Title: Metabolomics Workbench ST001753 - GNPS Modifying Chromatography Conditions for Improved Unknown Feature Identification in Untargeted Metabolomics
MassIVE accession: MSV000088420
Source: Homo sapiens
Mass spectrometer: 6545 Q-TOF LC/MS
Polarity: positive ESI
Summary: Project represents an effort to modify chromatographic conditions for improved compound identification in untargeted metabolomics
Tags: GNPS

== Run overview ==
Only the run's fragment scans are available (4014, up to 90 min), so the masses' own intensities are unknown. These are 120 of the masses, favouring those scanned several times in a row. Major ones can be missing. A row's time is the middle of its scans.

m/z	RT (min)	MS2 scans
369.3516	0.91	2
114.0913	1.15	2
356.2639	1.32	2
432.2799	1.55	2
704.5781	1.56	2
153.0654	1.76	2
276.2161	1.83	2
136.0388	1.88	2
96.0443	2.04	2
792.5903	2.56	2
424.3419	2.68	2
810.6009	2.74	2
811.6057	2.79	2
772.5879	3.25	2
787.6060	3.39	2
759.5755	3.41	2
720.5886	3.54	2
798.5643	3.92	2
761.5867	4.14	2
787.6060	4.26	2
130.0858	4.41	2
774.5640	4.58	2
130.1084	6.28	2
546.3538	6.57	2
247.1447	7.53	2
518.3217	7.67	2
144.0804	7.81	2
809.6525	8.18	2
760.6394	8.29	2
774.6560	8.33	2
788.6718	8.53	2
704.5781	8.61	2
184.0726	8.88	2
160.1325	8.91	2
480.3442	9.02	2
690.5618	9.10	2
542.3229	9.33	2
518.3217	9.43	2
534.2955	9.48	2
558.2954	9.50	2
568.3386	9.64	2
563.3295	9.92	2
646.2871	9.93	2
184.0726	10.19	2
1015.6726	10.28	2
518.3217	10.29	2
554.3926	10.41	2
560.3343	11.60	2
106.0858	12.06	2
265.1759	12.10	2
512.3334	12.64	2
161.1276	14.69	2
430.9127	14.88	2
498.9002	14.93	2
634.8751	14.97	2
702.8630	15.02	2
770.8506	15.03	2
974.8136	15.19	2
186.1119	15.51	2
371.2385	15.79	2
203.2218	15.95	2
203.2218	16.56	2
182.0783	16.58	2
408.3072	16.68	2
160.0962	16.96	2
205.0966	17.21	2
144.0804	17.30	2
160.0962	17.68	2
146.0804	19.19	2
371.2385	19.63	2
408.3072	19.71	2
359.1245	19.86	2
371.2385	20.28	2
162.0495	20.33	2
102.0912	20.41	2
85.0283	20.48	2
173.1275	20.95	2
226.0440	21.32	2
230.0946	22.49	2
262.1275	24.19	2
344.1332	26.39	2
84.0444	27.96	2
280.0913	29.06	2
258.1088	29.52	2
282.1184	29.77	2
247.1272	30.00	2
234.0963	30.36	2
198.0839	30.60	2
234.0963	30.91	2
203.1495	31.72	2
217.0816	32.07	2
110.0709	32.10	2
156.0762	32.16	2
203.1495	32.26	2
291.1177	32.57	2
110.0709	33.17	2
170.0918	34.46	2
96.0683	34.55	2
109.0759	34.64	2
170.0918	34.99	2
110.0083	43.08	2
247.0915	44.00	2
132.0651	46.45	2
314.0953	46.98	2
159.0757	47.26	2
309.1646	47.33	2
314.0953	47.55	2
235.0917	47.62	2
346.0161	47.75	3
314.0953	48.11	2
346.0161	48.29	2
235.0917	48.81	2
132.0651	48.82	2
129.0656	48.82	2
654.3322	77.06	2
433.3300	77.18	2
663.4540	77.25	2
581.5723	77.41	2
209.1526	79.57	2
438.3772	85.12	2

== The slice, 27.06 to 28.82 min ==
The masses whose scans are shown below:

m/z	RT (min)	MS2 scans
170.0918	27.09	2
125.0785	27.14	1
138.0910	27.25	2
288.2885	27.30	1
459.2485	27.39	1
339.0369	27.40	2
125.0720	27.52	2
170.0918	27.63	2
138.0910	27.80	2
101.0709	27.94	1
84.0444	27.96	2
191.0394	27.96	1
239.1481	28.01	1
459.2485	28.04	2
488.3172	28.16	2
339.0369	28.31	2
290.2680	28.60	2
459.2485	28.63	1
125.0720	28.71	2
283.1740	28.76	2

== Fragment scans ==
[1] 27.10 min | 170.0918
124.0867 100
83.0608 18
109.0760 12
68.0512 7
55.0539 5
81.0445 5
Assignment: [M+H]+ of C7H11N3O2: 1-Methyl-L-histidine, Cn1cnc(CC(N)C(=O)O)c1, or an isomer much like it.
Possible structures for C7H11N3O2 [M+H]+ (probability): 44% 1-Methyl-L-histidine, Cn1cnc(CC(N)C(=O)O)c1; 56% none of these
Peak formulas, by exact mass: 124.0867 C6H10N3+; 109.0760 C6H9N2+; 83.0608 C4H7N2+; 81.0445 C4H5N2+; 55.0539 C4H7+

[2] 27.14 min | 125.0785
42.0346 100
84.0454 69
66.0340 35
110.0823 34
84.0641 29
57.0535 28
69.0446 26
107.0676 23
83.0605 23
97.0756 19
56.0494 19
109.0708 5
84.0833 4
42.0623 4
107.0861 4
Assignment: Neutral losses: H2O to 107.0676. Low-mass fragments fit 56.0494 C3H6N+. No formula scored well. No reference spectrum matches.

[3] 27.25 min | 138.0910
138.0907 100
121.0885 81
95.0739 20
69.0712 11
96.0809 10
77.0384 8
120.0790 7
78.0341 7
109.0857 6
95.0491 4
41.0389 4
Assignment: Likely formula C8H11NO ([M+H]+, ion C8H12NO+).
Possible structures (probability): 25% 2,4,6-Trimethylpyridine 1-oxide, Cc1cc(C)[n+]([O-])c(C)c1 as [M+H]+; 13% 1-hydroxy-2,4,5-trimethylpyridin-1-ium, Cc1cc(C)[n+](O)cc1C as [M]+; 9% 1-hydroxy-2,3,6-trimethylpyridin-1-ium, Cc1ccc(C)[n+](O)c1C as [M]+; 7% 1-hydroxy-2,3,4-trimethylpyridin-1-ium, Cc1cc[n+](O)c(C)c1C as [M]+; 4% 2,3,5-trimethyl-1-oxidopyridin-1-ium, Cc1cc(C)c(C)[n+]([O-])c1 as [M+H]+; 42% none of these
Peak formulas, by exact mass: 138.0907 precursor; 121.0885 C8H11N+•; 96.0809 C6H10N+; 95.0491 C6H7O+; 78.0341 C5H4N+; 77.0384 C6H5+; 41.0389 C3H5+

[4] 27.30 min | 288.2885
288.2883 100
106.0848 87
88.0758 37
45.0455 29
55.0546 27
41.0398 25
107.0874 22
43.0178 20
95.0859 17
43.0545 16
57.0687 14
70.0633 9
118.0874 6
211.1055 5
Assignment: Low-mass fragments fit 88.0758 C4H10NO+, 55.0546 C4H7+, 43.0545 C3H7+, 43.0178 C2H3O+. No formula scored well. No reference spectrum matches.

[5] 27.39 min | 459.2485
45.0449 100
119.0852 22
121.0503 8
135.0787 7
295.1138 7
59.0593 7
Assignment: Low-mass fragments fit 119.0852 C9H11+, 59.0593 C2H7N2+. No formula scored well. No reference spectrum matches.

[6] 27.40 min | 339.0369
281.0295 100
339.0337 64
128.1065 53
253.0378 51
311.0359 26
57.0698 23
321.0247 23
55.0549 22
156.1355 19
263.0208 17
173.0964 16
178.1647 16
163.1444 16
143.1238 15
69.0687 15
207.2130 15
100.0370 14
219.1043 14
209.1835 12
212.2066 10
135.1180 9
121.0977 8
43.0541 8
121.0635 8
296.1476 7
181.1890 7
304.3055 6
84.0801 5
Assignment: Neutral losses: C3H2O3 to 253.0378. Low-mass fragments fit 57.0698 C4H9+, 55.0549 C4H7+, 43.0541 C3H7+. No formula scored well. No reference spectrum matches.

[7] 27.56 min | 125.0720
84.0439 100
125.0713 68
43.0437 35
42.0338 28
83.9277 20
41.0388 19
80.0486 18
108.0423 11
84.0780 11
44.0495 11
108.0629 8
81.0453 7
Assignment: Low-mass fragments fit 84.0439 C4H6NO+, 81.0453 C4H5N2+, 80.0486 C5H6N+, 42.0338 C2H4N+, 41.0388 C3H5+. Possible markers: 84.0439 (glutamate or glutamine fragment). No formula scored well. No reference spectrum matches.

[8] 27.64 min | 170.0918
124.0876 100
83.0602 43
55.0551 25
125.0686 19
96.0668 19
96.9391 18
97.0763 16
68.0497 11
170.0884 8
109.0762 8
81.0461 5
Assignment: [M+H]+ of C7H11N3O2: 1-Methyl-L-histidine, Cn1cnc(CC(N)C(=O)O)c1, or an isomer much like it.
Possible structures for C7H11N3O2 [M+H]+ (probability): 43% 1-Methyl-L-histidine, Cn1cnc(CC(N)C(=O)O)c1; 57% none of these
Peak formulas, by exact mass: 124.0876 C6H10N3+; 109.0762 C6H9N2+; 97.0763 C5H9N2+; 83.0602 C4H7N2+; 68.0497 C4H6N+

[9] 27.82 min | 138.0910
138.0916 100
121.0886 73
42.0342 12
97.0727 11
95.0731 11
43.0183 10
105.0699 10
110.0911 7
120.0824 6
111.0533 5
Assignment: Likely formula C8H11NO ([M+H]+, ion C8H12NO+).
Possible structures (probability): 25% 2,4,6-Trimethylpyridine 1-oxide, Cc1cc(C)[n+]([O-])c(C)c1 as [M+H]+; 13% 1-hydroxy-2,4,5-trimethylpyridin-1-ium, Cc1cc(C)[n+](O)cc1C as [M]+; 9% 1-hydroxy-2,3,6-trimethylpyridin-1-ium, Cc1ccc(C)[n+](O)c1C as [M]+; 7% 1-hydroxy-2,3,4-trimethylpyridin-1-ium, Cc1cc[n+](O)c(C)c1C as [M]+; 4% 2,3,5-trimethyl-1-oxidopyridin-1-ium, Cc1cc(C)c(C)[n+]([O-])c1 as [M+H]+; 42% none of these
Peak formulas, by exact mass: 138.0916 precursor; 121.0886 C8H11N+•; 43.0183 C2H3O+; 42.0342 C2H4N+

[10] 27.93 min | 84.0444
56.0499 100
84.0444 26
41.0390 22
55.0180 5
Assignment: Likely formula C4H5NO ([M+H]+, ion C4H6NO+).
Possible structures for C4H5NO [M+H]+ (probability): 7% 1H-pyrrol-2-ol, Oc1ccc[nH]1; 5% 3-methylideneazetidin-2-one, C=C1CNC1=O; 4% allyl isocyanate, C=CCN=C=O; 84% none of these
Peak formulas, by exact mass: 84.0444 precursor; 56.0499 C3H6N+; 55.0180 C3H3O+; 41.0390 C3H5+

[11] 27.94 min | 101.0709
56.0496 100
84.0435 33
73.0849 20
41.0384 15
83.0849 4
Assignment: Appears at about the same time as scan 10, and together they fit one molecule, C4H5NO, as [M+H]+ there and [M+NH4]+ here. That would make the ion C4H9N2O+.
Peak formulas, by exact mass: 84.0435 C4H6NO+; 56.0496 C3H6N+; 41.0384 C3H5+

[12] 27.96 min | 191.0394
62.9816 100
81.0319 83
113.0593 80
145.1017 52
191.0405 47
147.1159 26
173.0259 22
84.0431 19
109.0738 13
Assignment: No formula scored well. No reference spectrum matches.

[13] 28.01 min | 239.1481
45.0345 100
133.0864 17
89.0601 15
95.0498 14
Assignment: Best ion formula, uncertain: C10H23O6+. This spectrum alone may not be enough to confirm it.

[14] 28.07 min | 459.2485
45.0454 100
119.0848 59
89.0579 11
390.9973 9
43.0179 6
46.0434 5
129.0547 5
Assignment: Low-mass fragments fit 129.0547 C6H9O3+, 119.0848 C9H11+, 43.0179 C2H3O+. No formula scored well. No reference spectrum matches.

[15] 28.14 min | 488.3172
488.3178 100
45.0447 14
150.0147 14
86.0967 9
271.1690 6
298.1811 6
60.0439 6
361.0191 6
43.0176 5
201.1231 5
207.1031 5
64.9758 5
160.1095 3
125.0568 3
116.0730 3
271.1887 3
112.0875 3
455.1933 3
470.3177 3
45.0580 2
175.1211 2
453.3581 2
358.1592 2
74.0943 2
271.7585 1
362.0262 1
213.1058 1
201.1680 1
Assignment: Low-mass fragments fit 86.0967 C5H12N+, 60.0439 C2H6NO+, 43.0176 C2H3O+. Possible markers: 86.0967 (leucine or isoleucine immonium). No formula scored well. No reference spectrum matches.

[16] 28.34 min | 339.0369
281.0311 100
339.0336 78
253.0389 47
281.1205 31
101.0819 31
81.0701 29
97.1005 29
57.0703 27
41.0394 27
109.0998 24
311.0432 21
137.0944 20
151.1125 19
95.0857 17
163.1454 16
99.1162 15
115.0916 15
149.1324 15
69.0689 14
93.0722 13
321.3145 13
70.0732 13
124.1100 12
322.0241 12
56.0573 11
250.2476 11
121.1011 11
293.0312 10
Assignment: Neutral losses: CO to 311.0432. Low-mass fragments fit 121.1011 C9H13+, 99.1162 C7H15+, 97.1005 C7H13+, 95.0857 C7H11+, 81.0701 C6H9+, 69.0689 C5H9+, 57.0703 C4H9+, 41.0394 C3H5+. No formula scored well. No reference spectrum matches.

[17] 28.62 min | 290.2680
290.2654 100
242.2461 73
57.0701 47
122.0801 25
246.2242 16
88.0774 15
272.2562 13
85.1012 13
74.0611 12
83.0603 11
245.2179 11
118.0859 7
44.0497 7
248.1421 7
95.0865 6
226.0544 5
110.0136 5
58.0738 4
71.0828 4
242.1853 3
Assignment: Candidate ion formulas, none certain: C16H36NO3+ 0.89. Top candidate: [M+H]+ of C16H35NO3. Assuming C16H36NO3+: assigned product ions: 272.2562 C16H34NO2+, 242.2461 C15H32NO+, 122.0801 C4H12NO3+, 118.0859 C5H12NO2+, 85.1012 C6H13+, 57.0701 C4H9+, 44.0497 C2H6N+. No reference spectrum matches.

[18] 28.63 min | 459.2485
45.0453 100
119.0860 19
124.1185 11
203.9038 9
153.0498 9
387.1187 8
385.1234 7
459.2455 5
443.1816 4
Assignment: Low-mass fragments fit 119.0860 C9H11+. Candidate ion formulas, none certain: C25H35N2O6+ 0.09. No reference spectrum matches.

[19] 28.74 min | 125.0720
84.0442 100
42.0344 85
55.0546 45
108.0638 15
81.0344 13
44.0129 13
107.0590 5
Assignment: Low-mass fragments fit 84.0442 C4H6NO+, 55.0546 C4H7+, 42.0344 C2H4N+. Possible markers: 84.0442 (glutamate or glutamine fragment). No formula scored well. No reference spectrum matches.

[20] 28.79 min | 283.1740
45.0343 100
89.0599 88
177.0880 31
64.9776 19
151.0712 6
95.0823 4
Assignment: Low-mass fragments fit 89.0599 C4H9O2+, 45.0343 C2H5O+. Possible markers: 89.0599 (polyethylene glycol unit). No formula scored well. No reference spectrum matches.

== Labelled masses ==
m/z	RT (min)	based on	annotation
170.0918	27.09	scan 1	1-Methyl-L-histidine or an isomer, C7H11N3O2 [M+H]+
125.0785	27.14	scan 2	unassigned
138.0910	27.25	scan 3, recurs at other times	probably C8H11NO [M+H]+ (perhaps background, or a peak's tail)
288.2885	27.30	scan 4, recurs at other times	unassigned (perhaps background, or a peak's tail)
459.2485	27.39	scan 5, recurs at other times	unassigned (perhaps background, or a peak's tail)
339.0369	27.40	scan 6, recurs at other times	unassigned (perhaps background, or a peak's tail)
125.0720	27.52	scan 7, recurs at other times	unassigned (perhaps background, or a peak's tail)
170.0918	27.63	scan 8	1-Methyl-L-histidine or an isomer, C7H11N3O2 [M+H]+
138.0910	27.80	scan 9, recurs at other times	probably C8H11NO [M+H]+ (perhaps background, or a peak's tail)
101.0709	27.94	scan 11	C4H9N2O+
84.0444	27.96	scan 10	probably C4H5NO [M+H]+
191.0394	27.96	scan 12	unassigned
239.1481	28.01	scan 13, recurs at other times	tentatively C10H23O6+ (perhaps background, or a peak's tail)
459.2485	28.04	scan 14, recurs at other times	unassigned (perhaps background, or a peak's tail)
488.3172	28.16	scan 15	unassigned
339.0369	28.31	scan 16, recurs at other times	unassigned (perhaps background, or a peak's tail)
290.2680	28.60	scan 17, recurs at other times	unassigned (perhaps background, or a peak's tail)
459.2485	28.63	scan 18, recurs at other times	unassigned (perhaps background, or a peak's tail)
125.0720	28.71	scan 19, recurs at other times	unassigned (perhaps background, or a peak's tail)
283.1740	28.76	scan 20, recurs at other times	unassigned (perhaps background, or a peak's tail)